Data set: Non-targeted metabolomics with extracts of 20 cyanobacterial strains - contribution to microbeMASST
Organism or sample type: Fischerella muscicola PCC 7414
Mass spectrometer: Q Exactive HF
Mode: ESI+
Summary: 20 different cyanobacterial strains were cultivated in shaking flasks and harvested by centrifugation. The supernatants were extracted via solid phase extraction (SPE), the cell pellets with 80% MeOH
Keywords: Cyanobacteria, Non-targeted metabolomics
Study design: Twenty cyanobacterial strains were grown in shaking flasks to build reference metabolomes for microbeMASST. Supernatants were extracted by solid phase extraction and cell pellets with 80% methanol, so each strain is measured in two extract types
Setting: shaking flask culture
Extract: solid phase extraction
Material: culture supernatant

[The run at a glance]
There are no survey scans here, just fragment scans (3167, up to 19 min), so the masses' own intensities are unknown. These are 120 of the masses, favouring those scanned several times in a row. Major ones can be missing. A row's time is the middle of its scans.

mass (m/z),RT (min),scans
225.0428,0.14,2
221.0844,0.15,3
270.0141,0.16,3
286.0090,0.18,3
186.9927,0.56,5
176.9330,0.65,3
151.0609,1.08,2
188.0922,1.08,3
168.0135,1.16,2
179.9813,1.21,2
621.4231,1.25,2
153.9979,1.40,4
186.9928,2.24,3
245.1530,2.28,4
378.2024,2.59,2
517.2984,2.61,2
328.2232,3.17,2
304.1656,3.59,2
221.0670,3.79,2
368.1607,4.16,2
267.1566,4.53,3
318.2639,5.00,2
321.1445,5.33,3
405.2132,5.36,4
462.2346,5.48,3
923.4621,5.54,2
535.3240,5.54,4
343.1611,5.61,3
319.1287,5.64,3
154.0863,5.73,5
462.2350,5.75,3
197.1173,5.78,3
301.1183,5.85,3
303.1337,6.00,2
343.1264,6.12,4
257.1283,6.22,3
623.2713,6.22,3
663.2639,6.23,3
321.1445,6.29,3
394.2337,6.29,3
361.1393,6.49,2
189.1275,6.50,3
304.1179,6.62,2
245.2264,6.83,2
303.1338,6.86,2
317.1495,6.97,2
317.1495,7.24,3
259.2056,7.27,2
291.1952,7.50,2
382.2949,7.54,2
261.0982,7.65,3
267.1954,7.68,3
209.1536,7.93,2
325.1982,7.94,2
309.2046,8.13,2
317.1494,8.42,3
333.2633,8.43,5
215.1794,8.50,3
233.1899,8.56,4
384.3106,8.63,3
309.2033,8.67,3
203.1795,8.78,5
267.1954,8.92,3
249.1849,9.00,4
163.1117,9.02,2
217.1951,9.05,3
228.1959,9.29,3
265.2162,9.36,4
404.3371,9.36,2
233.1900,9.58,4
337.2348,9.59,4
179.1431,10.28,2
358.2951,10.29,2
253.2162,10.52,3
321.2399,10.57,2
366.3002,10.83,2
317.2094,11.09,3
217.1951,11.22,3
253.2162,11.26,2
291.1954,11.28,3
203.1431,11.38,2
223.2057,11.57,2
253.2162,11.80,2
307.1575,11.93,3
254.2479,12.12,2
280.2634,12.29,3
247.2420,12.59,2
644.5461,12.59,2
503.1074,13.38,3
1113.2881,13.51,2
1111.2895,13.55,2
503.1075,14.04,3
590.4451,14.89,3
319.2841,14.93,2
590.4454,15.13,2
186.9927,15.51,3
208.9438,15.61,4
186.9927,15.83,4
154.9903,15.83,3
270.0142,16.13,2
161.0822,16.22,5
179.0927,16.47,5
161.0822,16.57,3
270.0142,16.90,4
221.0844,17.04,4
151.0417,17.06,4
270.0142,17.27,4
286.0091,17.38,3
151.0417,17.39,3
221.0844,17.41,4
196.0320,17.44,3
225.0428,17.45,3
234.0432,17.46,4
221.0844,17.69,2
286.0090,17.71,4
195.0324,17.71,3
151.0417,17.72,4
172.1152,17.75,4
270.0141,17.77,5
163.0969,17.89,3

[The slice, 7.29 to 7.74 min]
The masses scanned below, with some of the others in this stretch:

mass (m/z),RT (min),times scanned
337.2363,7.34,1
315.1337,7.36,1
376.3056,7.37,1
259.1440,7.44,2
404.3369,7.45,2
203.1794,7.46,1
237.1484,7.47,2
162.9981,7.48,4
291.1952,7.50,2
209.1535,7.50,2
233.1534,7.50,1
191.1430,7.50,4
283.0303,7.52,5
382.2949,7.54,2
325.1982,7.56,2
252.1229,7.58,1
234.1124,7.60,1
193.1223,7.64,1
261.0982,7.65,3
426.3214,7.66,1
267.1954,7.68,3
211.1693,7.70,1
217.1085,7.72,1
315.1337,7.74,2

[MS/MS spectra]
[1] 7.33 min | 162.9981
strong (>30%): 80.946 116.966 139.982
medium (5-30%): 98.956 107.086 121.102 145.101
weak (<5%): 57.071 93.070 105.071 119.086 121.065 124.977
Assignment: Likely inorganic or metal-containing ion. (p = 0.80)

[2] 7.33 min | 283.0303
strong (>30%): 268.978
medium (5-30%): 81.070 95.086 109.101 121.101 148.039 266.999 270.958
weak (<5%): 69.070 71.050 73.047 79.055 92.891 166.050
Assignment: Small ions: 81.070 C6H9+. Formula: undetermined. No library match.

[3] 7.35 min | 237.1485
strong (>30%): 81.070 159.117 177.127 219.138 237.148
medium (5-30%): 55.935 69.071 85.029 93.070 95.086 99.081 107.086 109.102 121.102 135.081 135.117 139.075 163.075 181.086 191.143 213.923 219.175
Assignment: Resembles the [M+H-H2O]+ spectrum of 2-(6-hydroxy-6-methyloctyl)-2H-furan-5-one (CCC(C)(O)CCCCCC1C=CC(=O)O1, m/z 209.1536); the precursor differs by +CO. Ion formula C14H21O3+. The formula is firmer than the structure.
Peaks: 69.071 = C5H9+ (C9H12O3 lost) | 81.070 = C6H9+ (C8H12O3 lost) | 93.070 = C7H9+ (C7H12O3 lost) | 95.086 = C7H11+ (C7H10O3 lost) | 99.081 = C6H11O+ (C8H10O2 lost) | 107.086 = C8H11+ (C6H10O3 lost) | 109.102 = C8H13+ (C6H8O3 lost) | 121.102 = C9H13+ (C5H8O3 lost) | 135.081 = C9H11O+ (C5H10O2 lost) | 135.117 = C10H15+ (C4H6O3 lost) | 139.075 = C8H11O2+ (C6H10O lost) | 163.075 = C10H11O2+ (C4H10O lost) | 177.127 = C12H17O+ (C2H4O2 lost) | 181.086 = C10H13O3+ (C4H8 lost) | 191.143 = C13H19O+ (CH2O2 lost) | 219.138 = C14H19O2+ (H2O lost) | 237.148 = precursor

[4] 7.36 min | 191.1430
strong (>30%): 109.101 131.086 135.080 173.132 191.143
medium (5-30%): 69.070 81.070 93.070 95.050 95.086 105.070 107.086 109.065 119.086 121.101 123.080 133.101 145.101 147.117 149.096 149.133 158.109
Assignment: The ion is C13H19O+. (p = 1.00).
Peaks: 69.070 = C5H9+ (C8H10O lost) | 81.070 = C6H9+ (C7H10O lost) | 93.070 = C7H9+ (C6H10O lost) | 95.050 = C6H7O+ (C7H12 lost) | 95.086 = C7H11+ (C6H8O lost) | 105.070 = C8H9+ (C5H10O lost) | 107.086 = C8H11+ (C5H8O lost) | 109.065 = C7H9O+ (C6H10 lost) | 109.101 = C8H13+ (C5H6O lost) | 119.086 = C9H11+ (C4H8O lost) | 121.101 = C9H13+ (C4H6O lost) | 123.080 = C8H11O+ (C5H8 lost) | 131.086 = C10H11+ (C3H8O lost) | 133.101 = C10H13+ (C3H6O lost) | 135.080 = C9H11O+ (C4H8 lost) | 145.101 = C11H13+ (C2H6O lost) | 147.117 = C11H15+ (C2H4O lost) | 149.096 = C10H13O+ (C3H6 lost) | 149.133 = C11H17+ (C2H2O lost) | 158.109 = C12H14+• | 173.132 = C13H17+ (H2O lost) | 191.143 = precursor
Possible structures for C13H18O [M+H]+ (probability): 4-(2,6,6-trimethylcyclohex-2-en-1-ylidene)but-3-en-2-one, CC(=O)C=C=C1C(C)=CCCC1(C)C: 0.11 | 4-(6,6-dimethyl-2-bicyclo[3.1.1]hept-2-enyl)but-3-en-2-one, CC(=O)C=CC1=CCC2CC1C2(C)C: 0.08 | something else: 0.81

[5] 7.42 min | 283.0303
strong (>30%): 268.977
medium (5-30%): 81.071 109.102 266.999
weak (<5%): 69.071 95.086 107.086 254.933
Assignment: Small ions: 81.071 C6H9+. Formula: undetermined. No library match.

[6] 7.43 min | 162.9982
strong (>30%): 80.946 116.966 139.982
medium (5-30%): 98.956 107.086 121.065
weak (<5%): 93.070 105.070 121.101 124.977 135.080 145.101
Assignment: Likely inorganic or metal-containing ion. (p = 0.80)

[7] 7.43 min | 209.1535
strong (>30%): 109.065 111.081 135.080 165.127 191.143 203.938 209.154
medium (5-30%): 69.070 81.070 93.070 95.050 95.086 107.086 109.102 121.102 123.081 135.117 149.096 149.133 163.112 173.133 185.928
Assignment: Ion C13H21O2+, likely [M+H]+ of C13H20O2; structure open. (p = 0.79).
Peaks: 69.070 = C5H9+ (C8H12O2 lost) | 81.070 = C6H9+ (C7H12O2 lost) | 93.070 = C7H9+ (C6H12O2 lost) | 95.050 = C6H7O+ (C7H14O lost) | 95.086 = C7H11+ (C6H10O2 lost) | 107.086 = C8H11+ (C5H10O2 lost) | 109.065 = C7H9O+ (C6H12O lost) | 109.102 = C8H13+ (C5H8O2 lost) | 111.081 = C7H11O+ (C6H10O lost) | 121.102 = C9H13+ (C4H8O2 lost) | 123.081 = C8H11O+ (C5H10O lost) | 135.080 = C9H11O+ (C4H10O lost) | 135.117 = C10H15+ (C3H6O2 lost) | 149.096 = C10H13O+ (C3H8O lost) | 149.133 = C11H17+ (C2H4O2 lost) | 163.112 = C11H15O+ (C2H6O lost) | 165.127 = C11H17O+ (C2H4O lost) | 173.133 = C13H17+ (2 H2O lost) | 191.143 = C13H19O+ (H2O lost) | 209.154 = precursor

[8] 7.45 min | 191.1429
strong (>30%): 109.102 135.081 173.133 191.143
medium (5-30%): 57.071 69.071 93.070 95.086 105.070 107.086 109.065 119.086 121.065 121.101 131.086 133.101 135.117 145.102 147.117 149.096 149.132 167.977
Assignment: The ion is C13H19O+. (p = 1.00).
Peaks: 57.071 = C4H9+ (C9H10O lost) | 69.071 = C5H9+ (C8H10O lost) | 93.070 = C7H9+ (C6H10O lost) | 95.086 = C7H11+ (C6H8O lost) | 105.070 = C8H9+ (C5H10O lost) | 107.086 = C8H11+ (C5H8O lost) | 109.065 = C7H9O+ (C6H10 lost) | 109.102 = C8H13+ (C5H6O lost) | 119.086 = C9H11+ (C4H8O lost) | 121.065 = C8H9O+ (C5H10 lost) | 121.101 = C9H13+ (C4H6O lost) | 131.086 = C10H11+ (C3H8O lost) | 133.101 = C10H13+ (C3H6O lost) | 135.081 = C9H11O+ (C4H8 lost) | 135.117 = C10H15+ (C3H4O lost) | 145.102 = C11H13+ (C2H6O lost) | 147.117 = C11H15+ (C2H4O lost) | 149.096 = C10H13O+ (C3H6 lost) | 149.132 = C11H17+ (C2H2O lost) | 173.133 = C13H17+ (H2O lost) | 191.143 = precursor

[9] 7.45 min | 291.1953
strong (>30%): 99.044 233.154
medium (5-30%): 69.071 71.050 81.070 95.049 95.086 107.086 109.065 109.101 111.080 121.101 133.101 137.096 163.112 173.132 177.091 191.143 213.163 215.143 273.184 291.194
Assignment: The ion is C18H27O3+. (p = 1.00).
Peaks: 69.071 = C5H9+ | 71.050 = C4H7O+ | 81.070 = C6H9+ | 95.049 = C6H7O+ (C12H20O2 lost) | 95.086 = C7H11+ (C11H16O3 lost) | 99.044 = C5H7O2+ (C13H20O lost) | 107.086 = C8H11+ (C10H16O3 lost) | 109.065 = C7H9O+ (C11H18O2 lost) | 109.101 = C8H13+ (C10H14O3 lost) | 111.080 = C7H11O+ (C11H16O2 lost) | 121.101 = C9H13+ (C9H14O3 lost) | 133.101 = C10H13+ (C8H14O3 lost) | 137.096 = C9H13O+ (C9H14O2 lost) | 163.112 = C11H15O+ (C7H12O2 lost) | 173.132 = C13H17+ (C5H10O3 lost) | 177.091 = C11H13O2+ (C7H14O lost) | 191.143 = C13H19O+ (C5H8O2 lost) | 215.143 = C15H19O+ (C3H8O2 lost) | 233.154 = C15H21O2+ (C3H6O lost) | 291.194 = precursor

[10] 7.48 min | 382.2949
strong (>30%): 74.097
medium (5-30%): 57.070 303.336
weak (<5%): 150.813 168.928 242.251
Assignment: The ion is C22H40NO4+. (p = 0.99).
Peaks: 57.070 = C4H9+ | 74.097 = C4H12N+

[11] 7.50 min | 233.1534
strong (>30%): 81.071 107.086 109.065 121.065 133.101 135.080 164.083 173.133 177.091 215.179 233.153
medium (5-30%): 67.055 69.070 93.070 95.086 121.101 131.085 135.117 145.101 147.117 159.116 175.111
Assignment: The ion is C15H21O2+. (p = 1.00).
Peaks: 67.055 = C5H7+ (C10H14O2 lost) | 69.070 = C5H9+ (C10H12O2 lost) | 81.071 = C6H9+ (C9H12O2 lost) | 93.070 = C7H9+ (C8H12O2 lost) | 95.086 = C7H11+ (C8H10O2 lost) | 107.086 = C8H11+ (C7H10O2 lost) | 109.065 = C7H9O+ (C8H12O lost) | 121.065 = C8H9O+ (C7H12O lost) | 121.101 = C9H13+ (C6H8O2 lost) | 131.085 = C10H11+ (C5H10O2 lost) | 133.101 = C10H13+ (C5H8O2 lost) | 135.080 = C9H11O+ (C6H10O lost) | 135.117 = C10H15+ (C5H6O2 lost) | 145.101 = C11H13+ (C4H8O2 lost) | 147.117 = C11H15+ (C4H6O2 lost) | 159.116 = C12H15+ (C3H6O2 lost) | 164.083 = C10H12O2+• | 173.133 = C13H17+ (C2H4O2 lost) | 175.111 = C12H15O+ (C3H6O lost) | 177.091 = C11H13O2+ (C4H8 lost) | 233.153 = precursor

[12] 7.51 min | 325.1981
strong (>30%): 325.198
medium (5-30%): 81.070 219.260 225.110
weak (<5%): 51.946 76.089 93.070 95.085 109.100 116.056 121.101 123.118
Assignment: Tentative composition C16H30NaO5+. This ion alone may not settle the call. (p = 0.82).
Peaks: 81.070 = C6H9+ | 93.070 = C7H9+ | 95.085 = C7H11+ | 109.100 = C8H13+ | 121.101 = C9H13+ | 225.110 = C10H18NaO4+ (C6H12O lost) | 325.198 = precursor

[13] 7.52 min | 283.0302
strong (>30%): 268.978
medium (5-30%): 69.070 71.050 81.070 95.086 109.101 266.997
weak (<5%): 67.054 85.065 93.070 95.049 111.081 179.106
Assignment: Likely inorganic or metal-containing ion. This scan alone may not settle the call. (p = 0.78)

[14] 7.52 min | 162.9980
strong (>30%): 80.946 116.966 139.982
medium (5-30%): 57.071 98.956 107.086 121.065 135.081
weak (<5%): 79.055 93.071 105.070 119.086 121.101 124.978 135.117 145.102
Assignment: Likely inorganic or metal-containing ion. (p = 0.80)

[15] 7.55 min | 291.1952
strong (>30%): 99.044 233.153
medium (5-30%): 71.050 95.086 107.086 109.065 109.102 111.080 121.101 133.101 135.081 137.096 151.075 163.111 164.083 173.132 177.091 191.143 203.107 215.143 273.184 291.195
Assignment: The ion is C18H27O3+. (p = 1.00).
Peaks: 71.050 = C4H7O+ | 95.086 = C7H11+ (C11H16O3 lost) | 99.044 = C5H7O2+ (C13H20O lost) | 107.086 = C8H11+ (C10H16O3 lost) | 109.065 = C7H9O+ (C11H18O2 lost) | 109.102 = C8H13+ (C10H14O3 lost) | 111.080 = C7H11O+ (C11H16O2 lost) | 121.101 = C9H13+ (C9H14O3 lost) | 133.101 = C10H13+ (C8H14O3 lost) | 135.081 = C9H11O+ (C9H16O2 lost) | 137.096 = C9H13O+ (C9H14O2 lost) | 151.075 = C9H11O2+ (C9H16O lost) | 163.111 = C11H15O+ (C7H12O2 lost) | 173.132 = C13H17+ (C5H10O3 lost) | 177.091 = C11H13O2+ (C7H14O lost) | 191.143 = C13H19O+ (C5H8O2 lost) | 203.107 = C13H15O2+ (C5H12O lost) | 215.143 = C15H19O+ (C3H8O2 lost) | 233.153 = C15H21O2+ (C3H6O lost) | 291.195 = precursor

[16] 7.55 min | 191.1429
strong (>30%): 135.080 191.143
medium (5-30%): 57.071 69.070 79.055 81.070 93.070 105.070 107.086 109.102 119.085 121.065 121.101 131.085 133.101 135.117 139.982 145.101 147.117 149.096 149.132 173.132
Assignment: The ion is C13H19O+. (p = 1.00).
Peaks: 57.071 = C4H9+ (C9H10O lost) | 69.070 = C5H9+ (C8H10O lost) | 79.055 = C6H7+ (C7H12O lost) | 81.070 = C6H9+ (C7H10O lost) | 93.070 = C7H9+ (C6H10O lost) | 105.070 = C8H9+ (C5H10O lost) | 107.086 = C8H11+ (C5H8O lost) | 109.102 = C8H13+ (C5H6O lost) | 119.085 = C9H11+ (C4H8O lost) | 121.065 = C8H9O+ (C5H10 lost) | 121.101 = C9H13+ (C4H6O lost) | 131.085 = C10H11+ (C3H8O lost) | 133.101 = C10H13+ (C3H6O lost) | 135.080 = C9H11O+ (C4H8 lost) | 135.117 = C10H15+ (C3H4O lost) | 145.101 = C11H13+ (C2H6O lost) | 147.117 = C11H15+ (C2H4O lost) | 149.096 = C10H13O+ (C3H6 lost) | 149.132 = C11H17+ (C2H2O lost) | 173.132 = C13H17+ (H2O lost) | 191.143 = precursor

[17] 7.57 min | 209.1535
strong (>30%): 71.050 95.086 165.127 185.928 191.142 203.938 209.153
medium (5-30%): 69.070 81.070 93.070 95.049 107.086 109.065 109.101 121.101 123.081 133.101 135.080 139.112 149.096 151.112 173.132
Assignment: Ion C13H21O2+, likely [M+H]+ of C13H20O2; structure open. This scan alone may not settle the call. (p = 0.78).
Peaks: 69.070 = C5H9+ (C8H12O2 lost) | 71.050 = C4H7O+ (C9H14O lost) | 81.070 = C6H9+ (C7H12O2 lost) | 93.070 = C7H9+ (C6H12O2 lost) | 95.049 = C6H7O+ (C7H14O lost) | 95.086 = C7H11+ (C6H10O2 lost) | 107.086 = C8H11+ (C5H10O2 lost) | 109.065 = C7H9O+ (C6H12O lost) | 109.101 = C8H13+ (C5H8O2 lost) | 121.101 = C9H13+ (C4H8O2 lost) | 123.081 = C8H11O+ (C5H10O lost) | 133.101 = C10H13+ (C3H8O2 lost) | 135.080 = C9H11O+ (C4H10O lost) | 139.112 = C9H15O+ (C4H6O lost) | 149.096 = C10H13O+ (C3H8O lost) | 151.112 = C10H15O+ (C3H6O lost) | 165.127 = C11H17O+ (C2H4O lost) | 209.153 = precursor

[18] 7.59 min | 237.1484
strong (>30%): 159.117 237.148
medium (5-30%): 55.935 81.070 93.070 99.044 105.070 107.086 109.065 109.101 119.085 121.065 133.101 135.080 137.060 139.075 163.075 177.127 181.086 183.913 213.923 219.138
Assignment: Ion C14H21O3+, likely [M+H]+ of C14H20O3; structure open. (p = 0.89).
Peaks: 81.070 = C6H9+ (C8H12O3 lost) | 93.070 = C7H9+ (C7H12O3 lost) | 99.044 = C5H7O2+ (C9H14O lost) | 105.070 = C8H9+ (C6H12O3 lost) | 107.086 = C8H11+ (C6H10O3 lost) | 109.065 = C7H9O+ (C7H12O2 lost) | 109.101 = C8H13+ (C6H8O3 lost) | 119.085 = C9H11+ (C5H10O3 lost) | 121.065 = C8H9O+ (C6H12O2 lost) | 133.101 = C10H13+ (C4H8O3 lost) | 135.080 = C9H11O+ (C5H10O2 lost) | 137.060 = C8H9O2+ (C6H12O lost) | 139.075 = C8H11O2+ (C6H10O lost) | 159.117 = C12H15+ (C2H6O3 lost) | 163.075 = C10H11O2+ (C4H10O lost) | 181.086 = C10H13O3+ (C4H8 lost) | 219.138 = C14H19O2+ (H2O lost) | 237.148 = precursor

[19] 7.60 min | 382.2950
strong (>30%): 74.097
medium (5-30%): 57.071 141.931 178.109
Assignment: The ion is C22H40NO4+. (p = 0.95).
Peaks: 57.071 = C4H9+ | 74.097 = C4H12N+ | 178.109 = C7H16NO4+

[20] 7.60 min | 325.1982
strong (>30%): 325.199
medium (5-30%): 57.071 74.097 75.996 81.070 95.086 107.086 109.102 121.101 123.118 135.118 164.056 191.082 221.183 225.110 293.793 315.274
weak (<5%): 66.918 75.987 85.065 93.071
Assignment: Ion C16H30NaO5+, likely [M+Na]+ of C16H30O5; structure open. This ion alone may not settle the call. (p = 0.77).
Peaks: 57.071 = C4H9+ | 81.070 = C6H9+ | 85.065 = C5H9O+ | 93.071 = C7H9+ | 95.086 = C7H11+ | 107.086 = C8H11+ | 109.102 = C8H13+ | 121.101 = C9H13+ | 123.118 = C9H15+ | 135.118 = C10H15+ | 225.110 = C10H18NaO4+ (C6H12O lost) | 325.199 = precursor

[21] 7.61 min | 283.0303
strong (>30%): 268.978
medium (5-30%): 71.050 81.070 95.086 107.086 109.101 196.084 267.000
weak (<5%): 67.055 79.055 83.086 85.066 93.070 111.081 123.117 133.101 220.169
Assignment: Likely inorganic or metal-containing ion. This scan alone may not settle the call. (p = 0.78)

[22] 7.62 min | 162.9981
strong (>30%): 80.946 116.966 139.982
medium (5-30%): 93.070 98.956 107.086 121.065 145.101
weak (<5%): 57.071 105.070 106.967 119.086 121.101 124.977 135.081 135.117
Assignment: Likely inorganic or metal-containing ion. (p = 0.80)

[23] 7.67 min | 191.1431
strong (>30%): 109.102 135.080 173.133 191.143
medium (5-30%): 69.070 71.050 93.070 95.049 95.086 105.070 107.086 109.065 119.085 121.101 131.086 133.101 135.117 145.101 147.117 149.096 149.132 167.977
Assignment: The ion is C13H19O+. (p = 1.00).
Peaks: 69.070 = C5H9+ (C8H10O lost) | 71.050 = C4H7O+ (C9H12 lost) | 93.070 = C7H9+ (C6H10O lost) | 95.049 = C6H7O+ (C7H12 lost) | 95.086 = C7H11+ (C6H8O lost) | 105.070 = C8H9+ (C5H10O lost) | 107.086 = C8H11+ (C5H8O lost) | 109.065 = C7H9O+ (C6H10 lost) | 109.102 = C8H13+ (C5H6O lost) | 119.085 = C9H11+ (C4H8O lost) | 121.101 = C9H13+ (C4H6O lost) | 131.086 = C10H11+ (C3H8O lost) | 133.101 = C10H13+ (C3H6O lost) | 135.080 = C9H11O+ (C4H8 lost) | 135.117 = C10H15+ (C3H4O lost) | 145.101 = C11H13+ (C2H6O lost) | 147.117 = C11H15+ (C2H4O lost) | 149.096 = C10H13O+ (C3H6 lost) | 149.132 = C11H17+ (C2H2O lost) | 173.133 = C13H17+ (H2O lost) | 191.143 = precursor
Possible structures for C13H18O [M+H]+ (probability): 4-(2,6,6-trimethylcyclohex-2-en-1-ylidene)but-3-en-2-one, CC(=O)C=C=C1C(C)=CCCC1(C)C: 0.21 | 4-(6,6-dimethyl-2-bicyclo[3.1.1]hept-2-enyl)but-3-en-2-one, CC(=O)C=CC1=CCC2CC1C2(C)C: 0.08 | something else: 0.71

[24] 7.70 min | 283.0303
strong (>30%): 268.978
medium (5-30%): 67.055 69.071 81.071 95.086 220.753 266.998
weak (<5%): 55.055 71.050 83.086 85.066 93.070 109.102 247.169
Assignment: Small ions: 81.071 C6H9+, 69.071 C5H9+, 67.055 C5H7+. Formula: undetermined. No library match.

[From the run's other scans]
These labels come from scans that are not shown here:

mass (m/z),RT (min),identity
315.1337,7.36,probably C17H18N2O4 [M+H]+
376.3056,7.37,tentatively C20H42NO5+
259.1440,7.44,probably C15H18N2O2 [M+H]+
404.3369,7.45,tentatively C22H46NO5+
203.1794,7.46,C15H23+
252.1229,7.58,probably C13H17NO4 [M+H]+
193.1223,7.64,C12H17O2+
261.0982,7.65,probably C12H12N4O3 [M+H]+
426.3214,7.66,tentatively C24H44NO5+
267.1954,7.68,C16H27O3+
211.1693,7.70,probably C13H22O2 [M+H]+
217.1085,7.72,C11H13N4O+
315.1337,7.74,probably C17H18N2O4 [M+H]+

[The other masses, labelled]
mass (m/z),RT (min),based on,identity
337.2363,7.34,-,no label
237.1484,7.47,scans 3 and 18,probably C14H20O3 [M+H]+
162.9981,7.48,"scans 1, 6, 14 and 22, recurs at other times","probably an inorganic or metal-containing ion (perhaps background, or a peak's tail)"
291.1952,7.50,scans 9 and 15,C18H27O3+
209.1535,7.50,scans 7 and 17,probably C13H20O2 [M+H]+
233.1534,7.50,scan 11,C15H21O2+
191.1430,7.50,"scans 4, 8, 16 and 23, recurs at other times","C13H19O+ (perhaps background, or a peak's tail)"
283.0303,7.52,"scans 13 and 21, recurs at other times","probably an inorganic or metal-containing ion (perhaps background, or a peak's tail)"
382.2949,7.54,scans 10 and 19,C22H40NO4+
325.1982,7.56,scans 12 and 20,probably C16H30O5 [M+Na]+
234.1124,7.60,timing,probably [M+H-H2O]+ of the molecule that gives 252.1229 (C13H17NO4)

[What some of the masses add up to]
- At 7.58 min, 2 masses probably come from one molecule, C13H17NO4: 252.1229 [M+H]+ and 234.1124 [M+H-H2O]+.